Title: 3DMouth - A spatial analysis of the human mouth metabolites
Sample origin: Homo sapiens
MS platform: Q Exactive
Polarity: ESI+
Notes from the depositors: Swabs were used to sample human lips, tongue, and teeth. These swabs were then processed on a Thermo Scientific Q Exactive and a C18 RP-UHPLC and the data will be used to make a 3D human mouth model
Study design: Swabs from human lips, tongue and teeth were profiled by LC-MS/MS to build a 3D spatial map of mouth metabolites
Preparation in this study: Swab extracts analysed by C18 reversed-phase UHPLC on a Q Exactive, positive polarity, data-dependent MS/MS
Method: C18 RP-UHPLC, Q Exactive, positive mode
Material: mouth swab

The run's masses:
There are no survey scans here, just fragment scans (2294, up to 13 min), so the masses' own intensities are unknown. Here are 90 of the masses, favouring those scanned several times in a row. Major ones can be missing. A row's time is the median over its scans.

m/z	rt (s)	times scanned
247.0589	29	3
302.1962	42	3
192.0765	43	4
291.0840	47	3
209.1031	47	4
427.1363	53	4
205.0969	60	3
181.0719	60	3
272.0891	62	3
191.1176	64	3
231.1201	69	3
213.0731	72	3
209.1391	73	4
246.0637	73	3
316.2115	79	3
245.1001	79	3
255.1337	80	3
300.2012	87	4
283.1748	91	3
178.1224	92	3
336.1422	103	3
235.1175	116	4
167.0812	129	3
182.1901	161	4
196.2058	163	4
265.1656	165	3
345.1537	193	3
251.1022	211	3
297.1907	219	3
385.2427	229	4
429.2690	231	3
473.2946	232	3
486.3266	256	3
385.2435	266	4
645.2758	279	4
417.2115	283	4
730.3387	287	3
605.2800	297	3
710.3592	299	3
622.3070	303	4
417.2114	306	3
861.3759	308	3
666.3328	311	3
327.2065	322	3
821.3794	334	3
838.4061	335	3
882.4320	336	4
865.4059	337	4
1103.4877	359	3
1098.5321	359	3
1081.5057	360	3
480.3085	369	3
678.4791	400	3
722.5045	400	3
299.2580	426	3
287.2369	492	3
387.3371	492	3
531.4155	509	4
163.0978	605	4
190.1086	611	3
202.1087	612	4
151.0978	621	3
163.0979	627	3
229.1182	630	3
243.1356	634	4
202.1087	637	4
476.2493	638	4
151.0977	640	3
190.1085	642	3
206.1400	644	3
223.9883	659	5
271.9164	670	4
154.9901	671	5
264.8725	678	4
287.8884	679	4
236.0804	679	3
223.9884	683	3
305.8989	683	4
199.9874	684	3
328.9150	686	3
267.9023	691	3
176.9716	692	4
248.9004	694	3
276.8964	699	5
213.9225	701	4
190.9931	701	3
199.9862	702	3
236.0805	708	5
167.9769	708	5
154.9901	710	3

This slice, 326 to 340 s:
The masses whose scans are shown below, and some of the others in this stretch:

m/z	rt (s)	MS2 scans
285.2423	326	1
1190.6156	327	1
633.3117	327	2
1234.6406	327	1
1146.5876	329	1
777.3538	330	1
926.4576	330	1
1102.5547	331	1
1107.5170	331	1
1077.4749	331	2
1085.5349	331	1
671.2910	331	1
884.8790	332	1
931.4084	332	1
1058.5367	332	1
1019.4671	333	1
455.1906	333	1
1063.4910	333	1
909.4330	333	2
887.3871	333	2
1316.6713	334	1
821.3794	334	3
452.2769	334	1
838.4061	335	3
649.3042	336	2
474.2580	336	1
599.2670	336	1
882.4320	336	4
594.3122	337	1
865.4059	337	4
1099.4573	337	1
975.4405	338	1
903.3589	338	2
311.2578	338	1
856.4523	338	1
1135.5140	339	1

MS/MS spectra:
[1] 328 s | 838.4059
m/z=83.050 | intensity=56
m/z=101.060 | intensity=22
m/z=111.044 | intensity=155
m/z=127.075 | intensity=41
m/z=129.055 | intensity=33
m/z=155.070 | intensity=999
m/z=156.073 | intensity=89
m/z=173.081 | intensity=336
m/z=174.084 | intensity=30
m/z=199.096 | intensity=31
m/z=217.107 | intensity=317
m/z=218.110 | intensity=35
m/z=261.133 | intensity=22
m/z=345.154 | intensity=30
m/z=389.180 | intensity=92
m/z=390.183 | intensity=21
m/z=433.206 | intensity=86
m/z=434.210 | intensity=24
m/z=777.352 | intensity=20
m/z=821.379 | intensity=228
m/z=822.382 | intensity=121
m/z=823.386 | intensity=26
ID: Likely formula C38H60O19 ([M+NH4]+, ion C38H64NO19+).
Peaks: 83.050 C5H7O+; 111.044 C6H7O2+; 127.075 C7H11O2+; 173.081 C8H13O4+; 217.107 C10H17O5+; 389.180 C18H29O9+; 433.206 C20H33O10+; 821.379 C38H61O19+ (NH3 lost); 822.382 C37H60NO19+ (CH4 lost)

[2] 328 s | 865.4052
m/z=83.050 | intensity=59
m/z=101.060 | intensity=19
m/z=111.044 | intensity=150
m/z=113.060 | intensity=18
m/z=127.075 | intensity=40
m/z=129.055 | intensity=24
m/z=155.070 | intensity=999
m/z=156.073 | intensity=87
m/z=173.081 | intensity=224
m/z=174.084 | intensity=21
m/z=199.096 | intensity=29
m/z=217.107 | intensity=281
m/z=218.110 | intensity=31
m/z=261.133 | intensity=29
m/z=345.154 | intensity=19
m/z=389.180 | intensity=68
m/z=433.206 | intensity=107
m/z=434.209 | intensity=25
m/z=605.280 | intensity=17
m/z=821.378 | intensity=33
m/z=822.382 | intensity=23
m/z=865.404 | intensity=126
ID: Likely formula C40H64O20 ([M+H]+, ion C40H65O20+).
Candidates for C40H64O20 [M+H]+, with the chance of each: O=C1CCCCC(=O)OCCOCCOC(=O)CCCCC(=O)OCCOCCOC(=O)CCCCC(=O)OCCOCCOC(=O)CCCCC(=O)OCCOCCO1 (in silico), p=0.20; something else, p=0.80
Peaks: 83.050 C5H7O+; 111.044 C6H7O2+; 173.081 C8H13O4+; 217.107 C10H17O5+; 389.180 C18H29O9+; 433.206 C20H33O10+; 865.404 precursor

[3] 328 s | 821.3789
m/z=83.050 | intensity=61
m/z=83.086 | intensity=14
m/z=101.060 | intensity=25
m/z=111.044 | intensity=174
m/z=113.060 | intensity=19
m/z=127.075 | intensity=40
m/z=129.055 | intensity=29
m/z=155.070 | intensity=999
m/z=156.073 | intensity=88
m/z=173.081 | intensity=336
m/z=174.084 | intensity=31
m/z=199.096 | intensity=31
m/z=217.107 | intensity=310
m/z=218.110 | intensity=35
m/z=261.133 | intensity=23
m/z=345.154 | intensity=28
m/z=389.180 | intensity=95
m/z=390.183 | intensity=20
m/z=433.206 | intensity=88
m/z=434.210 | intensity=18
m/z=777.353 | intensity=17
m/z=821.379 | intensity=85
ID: Elutes with scan 1, and the two masses fit one molecule, C38H60O19, as [M+NH4]+ there and [M+H]+ here. The ion is then C38H61O19+.
Candidates for C38H60O19 [M+H]+, with the chance of each: O=C1CCCCC(=O)OCCOCCOC(=O)CCCCC(=O)OCCOC(=O)CCCCC(=O)OCCOCCOC(=O)CCCCC(=O)OCCOCCO1 (in silico), p=0.18; something else, p=0.82
Peaks: 83.050 C5H7O+; 111.044 C6H7O2+; 127.075 C7H11O2+; 173.081 C8H13O4+; 217.107 C10H17O5+; 389.180 C18H29O9+; 433.206 C20H33O10+; 821.379 precursor

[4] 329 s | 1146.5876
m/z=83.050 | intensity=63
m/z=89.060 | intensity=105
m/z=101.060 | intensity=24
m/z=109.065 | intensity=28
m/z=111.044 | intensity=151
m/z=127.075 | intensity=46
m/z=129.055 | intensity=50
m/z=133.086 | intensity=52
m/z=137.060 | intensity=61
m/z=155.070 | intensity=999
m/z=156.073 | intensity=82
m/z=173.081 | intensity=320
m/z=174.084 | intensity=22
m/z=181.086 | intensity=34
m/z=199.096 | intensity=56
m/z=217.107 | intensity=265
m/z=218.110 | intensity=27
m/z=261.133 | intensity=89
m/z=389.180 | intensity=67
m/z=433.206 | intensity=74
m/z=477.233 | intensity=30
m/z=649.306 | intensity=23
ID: Likely formula C26H44O13 ([2M+NH4]+, ion C52H92NO26+). Class: Carboxylic acids and derivatives. Another ion of the same compound would help confirm this.
Peaks: 83.050 C5H7O+; 89.060 C4H9O2+; 111.044 C6H7O2+; 127.075 C7H11O2+; 129.055 C6H9O3+; 137.060 C8H9O2+; 173.081 C8H13O4+; 199.096 C10H15O4+; 217.107 C10H17O5+; 261.133 C12H21O6+; 389.180 C18H29O9+; 433.206 C20H33O10+

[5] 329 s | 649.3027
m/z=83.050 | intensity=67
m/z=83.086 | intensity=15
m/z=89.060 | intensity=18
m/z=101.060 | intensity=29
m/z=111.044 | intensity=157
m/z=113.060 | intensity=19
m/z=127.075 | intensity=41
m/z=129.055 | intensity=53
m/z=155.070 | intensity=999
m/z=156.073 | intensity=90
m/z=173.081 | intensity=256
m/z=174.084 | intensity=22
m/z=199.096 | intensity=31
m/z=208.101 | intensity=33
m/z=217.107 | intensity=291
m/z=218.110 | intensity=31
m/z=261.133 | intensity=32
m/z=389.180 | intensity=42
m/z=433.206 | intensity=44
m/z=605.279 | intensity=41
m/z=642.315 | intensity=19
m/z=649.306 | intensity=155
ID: Ion formula probably C30H49O15+.
Candidates for C30H48O15 [M+H]+, with the chance of each: O=C1CCCCC(=O)OCCOCCOC(=O)CCCCC(=O)OCCOCCOC(=O)CCCCC(=O)OCCOCCO1 (in silico), p=0.22; something else, p=0.78
Peaks: 83.050 C5H7O+; 111.044 C6H7O2+; 127.075 C7H11O2+; 129.055 C6H9O3+; 173.081 C8H13O4+; 217.107 C10H17O5+; 389.180 C18H29O9+; 433.206 C20H33O10+; 605.279 C28H45O14+ (C2H4O lost); 649.306 precursor

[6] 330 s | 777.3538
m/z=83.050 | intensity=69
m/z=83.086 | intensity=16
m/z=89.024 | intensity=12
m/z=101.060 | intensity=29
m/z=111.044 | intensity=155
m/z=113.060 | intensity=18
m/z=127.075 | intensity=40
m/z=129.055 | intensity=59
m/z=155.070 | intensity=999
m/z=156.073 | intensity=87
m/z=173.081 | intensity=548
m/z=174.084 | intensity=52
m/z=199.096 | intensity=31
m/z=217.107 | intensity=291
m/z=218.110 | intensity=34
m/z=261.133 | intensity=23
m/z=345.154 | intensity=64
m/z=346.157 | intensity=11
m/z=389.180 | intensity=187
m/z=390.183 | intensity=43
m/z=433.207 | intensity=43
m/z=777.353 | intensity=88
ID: Tentatively 1,4,7,14,17-pentaoxacyclotricosane-8,13,18,23-tetrone, O=C1CCCCC(=O)OCCOC(=O)CCCCC(=O)OCCOCCO1 (C18H28O9, [2M+H]+). Class: Carboxylic acids and derivatives. Another ion of the same compound would help confirm this.
Peaks: 83.050 C5H7O+; 111.044 C6H7O2+; 129.055 C6H9O3+; 173.081 C8H13O4+; 217.107 C10H17O5+; 345.154 C16H25O8+; 389.180 C18H29O9+; 433.207 C20H33O10+; 777.353 precursor

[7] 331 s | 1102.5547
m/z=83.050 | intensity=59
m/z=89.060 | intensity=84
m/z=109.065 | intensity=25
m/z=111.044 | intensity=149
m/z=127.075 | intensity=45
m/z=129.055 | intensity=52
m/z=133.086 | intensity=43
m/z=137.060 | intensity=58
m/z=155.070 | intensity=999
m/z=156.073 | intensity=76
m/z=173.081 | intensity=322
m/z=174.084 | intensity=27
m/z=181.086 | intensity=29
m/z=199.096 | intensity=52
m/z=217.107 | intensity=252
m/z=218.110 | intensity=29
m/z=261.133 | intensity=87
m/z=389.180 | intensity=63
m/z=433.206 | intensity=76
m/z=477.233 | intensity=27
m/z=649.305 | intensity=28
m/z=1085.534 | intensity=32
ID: Low-mass fragments fit 89.060 C4H9O2+, 83.050 C5H7O+.

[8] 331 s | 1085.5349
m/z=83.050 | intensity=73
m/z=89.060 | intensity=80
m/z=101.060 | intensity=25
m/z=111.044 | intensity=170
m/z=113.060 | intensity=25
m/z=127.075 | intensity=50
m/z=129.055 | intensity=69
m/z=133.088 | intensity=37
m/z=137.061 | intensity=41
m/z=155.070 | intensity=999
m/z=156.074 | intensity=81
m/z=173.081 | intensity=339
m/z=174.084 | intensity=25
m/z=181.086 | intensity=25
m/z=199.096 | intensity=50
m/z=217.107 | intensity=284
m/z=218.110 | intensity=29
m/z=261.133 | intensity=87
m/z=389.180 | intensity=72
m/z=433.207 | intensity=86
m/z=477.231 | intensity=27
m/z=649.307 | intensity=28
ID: Low-mass fragments fit 89.060 C4H9O2+, 83.050 C5H7O+.

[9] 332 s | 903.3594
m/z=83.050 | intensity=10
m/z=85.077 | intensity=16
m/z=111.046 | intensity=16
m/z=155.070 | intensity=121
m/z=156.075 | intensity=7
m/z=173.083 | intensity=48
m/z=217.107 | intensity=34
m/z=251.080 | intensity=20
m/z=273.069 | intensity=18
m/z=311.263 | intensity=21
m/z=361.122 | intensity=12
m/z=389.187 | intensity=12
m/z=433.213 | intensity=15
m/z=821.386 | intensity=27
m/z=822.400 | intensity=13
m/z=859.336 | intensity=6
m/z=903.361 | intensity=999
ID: Comes out with scan 2, and together they fit one molecule, C40H64O20, as [M+H]+ there and [M+K]+ here. That would make the ion C40H64KO20+.
Peaks: 217.107 C10H17O5+; 273.069 C17H14KO+; 389.187 C24H30KO2+; 433.213 C26H34KO3+; 821.386 C38H61O19+ (C2H3KO lost); 859.336 C38H60KO19+ (C2H4O lost); 903.361 precursor

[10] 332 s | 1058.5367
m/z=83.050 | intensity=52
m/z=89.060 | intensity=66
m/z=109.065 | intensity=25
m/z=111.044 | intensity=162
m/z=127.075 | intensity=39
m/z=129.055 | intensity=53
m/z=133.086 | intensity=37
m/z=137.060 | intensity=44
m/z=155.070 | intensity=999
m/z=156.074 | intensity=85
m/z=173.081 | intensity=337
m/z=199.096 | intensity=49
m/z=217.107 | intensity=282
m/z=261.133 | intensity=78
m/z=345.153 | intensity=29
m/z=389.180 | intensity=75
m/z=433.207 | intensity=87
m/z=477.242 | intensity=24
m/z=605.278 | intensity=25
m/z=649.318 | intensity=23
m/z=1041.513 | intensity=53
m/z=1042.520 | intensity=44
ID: Ion formula probably C48H84NO24+.
Peaks: 83.050 C5H7O+; 89.060 C4H9O2+; 111.044 C6H7O2+; 129.055 C6H9O3+; 137.060 C8H9O2+; 173.081 C8H13O4+; 199.096 C10H15O4+; 217.107 C10H17O5+; 261.133 C12H21O6+; 389.180 C18H29O9+; 433.207 C20H33O10+; 1041.513 C48H81O24+ (NH3 lost)

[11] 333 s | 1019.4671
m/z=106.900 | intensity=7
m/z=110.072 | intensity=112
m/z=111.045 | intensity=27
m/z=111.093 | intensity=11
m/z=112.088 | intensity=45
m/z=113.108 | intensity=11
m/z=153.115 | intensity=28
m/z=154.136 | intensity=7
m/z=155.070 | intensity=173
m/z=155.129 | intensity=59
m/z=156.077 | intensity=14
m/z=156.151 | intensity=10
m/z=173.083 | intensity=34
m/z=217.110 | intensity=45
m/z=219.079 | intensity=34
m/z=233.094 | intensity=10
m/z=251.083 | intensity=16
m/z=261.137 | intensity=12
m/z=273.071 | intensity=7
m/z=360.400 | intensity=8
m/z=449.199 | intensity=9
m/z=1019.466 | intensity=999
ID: Low-mass fragments fit 156.077 C6H10N3O2+, 155.129 C7H15N4+, 113.108 C6H13N2+, 111.093 C6H11N2+.

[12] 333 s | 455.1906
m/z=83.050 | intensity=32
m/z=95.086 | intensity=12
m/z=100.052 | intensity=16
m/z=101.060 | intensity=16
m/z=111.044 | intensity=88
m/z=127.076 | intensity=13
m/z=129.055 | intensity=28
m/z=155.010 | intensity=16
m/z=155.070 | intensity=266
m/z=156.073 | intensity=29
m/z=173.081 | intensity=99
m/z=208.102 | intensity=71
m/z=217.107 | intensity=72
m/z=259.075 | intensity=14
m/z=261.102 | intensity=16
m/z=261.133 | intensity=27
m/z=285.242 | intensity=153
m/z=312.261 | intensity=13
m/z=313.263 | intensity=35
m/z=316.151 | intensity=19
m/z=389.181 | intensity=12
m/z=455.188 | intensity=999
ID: Tentatively Lactone G (AA-DEG), O=C1CCCCC(=O)OCCOCCO1 (C10H16O5, [2M+Na]+). Another ion of the same compound would help confirm this.
Peaks: 83.050 C5H7O+; 95.086 C7H11+; 101.060 C5H9O2+; 111.044 C6H7O2+; 127.076 C7H11O2+; 129.055 C6H9O3+; 173.081 C8H13O4+; 217.107 C10H17O5+; 455.188 precursor

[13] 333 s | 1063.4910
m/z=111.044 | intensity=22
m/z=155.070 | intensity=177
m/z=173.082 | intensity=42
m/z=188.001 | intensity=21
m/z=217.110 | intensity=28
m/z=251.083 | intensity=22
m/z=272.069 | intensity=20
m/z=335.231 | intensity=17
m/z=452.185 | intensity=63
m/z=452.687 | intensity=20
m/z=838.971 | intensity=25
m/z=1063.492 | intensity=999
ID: Ion formula probably C48H80NaO24+. Another ion of the same compound would help confirm this.
Peaks: 111.044 C6H7O2+; 173.082 C8H13O4+; 272.069 C15H12O5+•; 1063.492 precursor

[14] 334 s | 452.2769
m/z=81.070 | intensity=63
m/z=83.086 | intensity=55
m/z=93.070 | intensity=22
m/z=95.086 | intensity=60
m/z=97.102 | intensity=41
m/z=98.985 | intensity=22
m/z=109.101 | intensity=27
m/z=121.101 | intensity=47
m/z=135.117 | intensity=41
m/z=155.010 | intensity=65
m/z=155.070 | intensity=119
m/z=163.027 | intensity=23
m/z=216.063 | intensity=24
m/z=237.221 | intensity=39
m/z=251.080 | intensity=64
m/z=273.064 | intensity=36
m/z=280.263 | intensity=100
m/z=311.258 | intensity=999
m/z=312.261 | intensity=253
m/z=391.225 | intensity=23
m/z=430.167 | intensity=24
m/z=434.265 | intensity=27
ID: lysophosphatidylethanolamine; LPE 16:1; C21H42NO7P; [M+H]+.
Peaks: 81.070 C6H9+; 83.086 C6H11+; 95.086 C7H11+; 97.102 C7H13+; 121.101 C9H13+; 135.117 C10H15+; 155.010 C3H8O5P+; 280.263 C18H34NO+; 311.258 C19H35O3+

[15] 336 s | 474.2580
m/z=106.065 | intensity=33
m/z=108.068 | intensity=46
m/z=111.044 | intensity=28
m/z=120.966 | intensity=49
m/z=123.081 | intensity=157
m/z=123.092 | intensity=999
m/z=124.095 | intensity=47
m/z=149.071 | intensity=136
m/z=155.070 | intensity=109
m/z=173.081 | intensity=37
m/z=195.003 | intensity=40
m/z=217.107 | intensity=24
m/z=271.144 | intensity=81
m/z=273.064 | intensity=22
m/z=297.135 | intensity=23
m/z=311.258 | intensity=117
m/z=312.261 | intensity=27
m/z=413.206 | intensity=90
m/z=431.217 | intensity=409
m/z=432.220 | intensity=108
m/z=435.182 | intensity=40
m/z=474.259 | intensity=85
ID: Comes out with scan 14, and together they fit one molecule, C21H42NO7P, as [M+H]+ there and [M+Na]+ here. That would make the ion C21H42NNaO7P+.

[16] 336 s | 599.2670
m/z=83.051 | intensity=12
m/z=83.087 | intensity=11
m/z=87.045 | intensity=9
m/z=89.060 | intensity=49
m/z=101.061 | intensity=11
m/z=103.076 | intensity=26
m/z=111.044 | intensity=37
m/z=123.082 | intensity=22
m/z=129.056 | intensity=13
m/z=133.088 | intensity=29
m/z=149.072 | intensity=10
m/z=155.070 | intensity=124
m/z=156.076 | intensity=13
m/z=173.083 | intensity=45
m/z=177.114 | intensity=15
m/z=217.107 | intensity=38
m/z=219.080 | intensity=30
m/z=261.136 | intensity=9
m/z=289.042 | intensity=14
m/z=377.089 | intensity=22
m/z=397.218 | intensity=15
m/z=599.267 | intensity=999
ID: Low-mass fragments fit 111.044 C6H7O2+, 103.076 C5H11O2+, 89.060 C4H9O2+. Commonly read as 89.060 (polyethylene glycol unit), though other structures fit.

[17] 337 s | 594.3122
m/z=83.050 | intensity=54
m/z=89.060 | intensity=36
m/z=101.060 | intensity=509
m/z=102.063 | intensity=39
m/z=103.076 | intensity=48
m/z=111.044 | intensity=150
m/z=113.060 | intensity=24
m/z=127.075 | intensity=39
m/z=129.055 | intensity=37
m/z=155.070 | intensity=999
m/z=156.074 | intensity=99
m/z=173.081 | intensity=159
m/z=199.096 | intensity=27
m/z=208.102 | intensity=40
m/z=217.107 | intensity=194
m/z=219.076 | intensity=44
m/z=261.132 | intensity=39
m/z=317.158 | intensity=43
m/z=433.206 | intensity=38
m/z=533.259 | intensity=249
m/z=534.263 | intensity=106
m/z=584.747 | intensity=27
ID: Low-mass fragments fit 101.060 C5H9O2+, 83.050 C5H7O+.

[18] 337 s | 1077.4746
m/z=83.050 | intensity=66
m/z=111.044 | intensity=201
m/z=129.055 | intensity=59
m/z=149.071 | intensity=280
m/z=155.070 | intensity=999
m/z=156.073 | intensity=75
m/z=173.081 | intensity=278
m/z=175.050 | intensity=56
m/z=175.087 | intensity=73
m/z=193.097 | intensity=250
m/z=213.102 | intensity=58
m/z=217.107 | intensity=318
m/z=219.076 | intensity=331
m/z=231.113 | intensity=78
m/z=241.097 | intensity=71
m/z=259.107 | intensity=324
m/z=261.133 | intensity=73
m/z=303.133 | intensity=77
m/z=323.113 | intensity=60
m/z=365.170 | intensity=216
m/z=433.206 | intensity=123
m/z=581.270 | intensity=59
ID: Low-mass fragments fit 83.050 C5H7O+.

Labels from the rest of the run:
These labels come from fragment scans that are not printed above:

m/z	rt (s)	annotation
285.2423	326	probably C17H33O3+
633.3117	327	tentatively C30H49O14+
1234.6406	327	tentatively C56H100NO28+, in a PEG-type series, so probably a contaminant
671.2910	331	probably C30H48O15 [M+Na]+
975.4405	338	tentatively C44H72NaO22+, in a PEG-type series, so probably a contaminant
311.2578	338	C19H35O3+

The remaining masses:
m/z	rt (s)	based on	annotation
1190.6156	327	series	probably an ethoxylated polymer, in a series 44.026 Da apart in neutral mass
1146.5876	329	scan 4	probably C26H44O13 [2M+NH4]+, in a PEG-type series, so probably a contaminant
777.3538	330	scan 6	tentatively 1,4,7,14,17-pentaoxacyclotricosane-8,13,18,23-tetrone, C18H28O9 [2M+H]+, usually a lab contaminant
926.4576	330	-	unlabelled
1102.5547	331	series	probably an ethoxylated polymer, in a series 44.026 Da apart in neutral mass
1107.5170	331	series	probably an ethoxylated polymer, in a series 44.026 Da apart in neutral mass
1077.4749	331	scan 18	unlabelled
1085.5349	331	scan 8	unlabelled
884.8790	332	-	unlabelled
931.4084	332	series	probably an ethoxylated polymer, in a series 44.026 Da apart in neutral mass
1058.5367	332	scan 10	tentatively C48H84NO24+, in a PEG-type series, so probably a contaminant
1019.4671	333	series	probably an ethoxylated polymer, in a series 44.026 Da apart in neutral mass
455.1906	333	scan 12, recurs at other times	tentatively Lactone G (AA-DEG), C10H16O5 [2M+Na]+, usually a lab contaminant (perhaps background, or a peak's tail)
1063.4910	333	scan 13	tentatively C48H80NaO24+, in a PEG-type series, so probably a contaminant
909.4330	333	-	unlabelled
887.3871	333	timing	probably [M+Na]+ of the molecule that gives 865.4059 (C40H64O20)
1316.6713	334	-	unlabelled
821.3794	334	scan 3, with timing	probably [M+H]+ of the molecule that gives 838.4061 (C38H60O19)
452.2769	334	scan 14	LPE 16:1, C21H42NO7P [M+H]+
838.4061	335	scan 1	probably C38H60O19 [M+NH4]+
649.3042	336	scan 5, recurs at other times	tentatively C30H49O15+ (perhaps background, or a peak's tail)
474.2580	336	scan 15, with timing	probably [M+Na]+ of the molecule that gives 452.2769 (LPE 16:1)
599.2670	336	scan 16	unlabelled
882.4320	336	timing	probably [M+NH4]+ of the molecule that gives 865.4059 (C40H64O20)
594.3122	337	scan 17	unlabelled
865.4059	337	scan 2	probably C40H64O20 [M+H]+
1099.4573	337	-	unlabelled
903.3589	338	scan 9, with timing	probably [M+K]+ of the molecule that gives 865.4059 (C40H64O20)
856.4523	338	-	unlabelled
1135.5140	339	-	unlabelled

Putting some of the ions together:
- At 334 s, 2 masses probably come from one molecule, LPE 16:1 (C21H42NO7P): 452.2769 [M+H]+ and 474.2580 [M+Na]+.
- At 335 s, 2 masses probably come from one molecule, C38H60O19: 838.4061 [M+NH4]+ and 821.3794 [M+H]+.
- At 337 s, 4 masses probably come from one molecule, C40H64O20: 865.4059 [M+H]+, 887.3871 [M+Na]+, 882.4320 [M+NH4]+ and 903.3589 [M+K]+.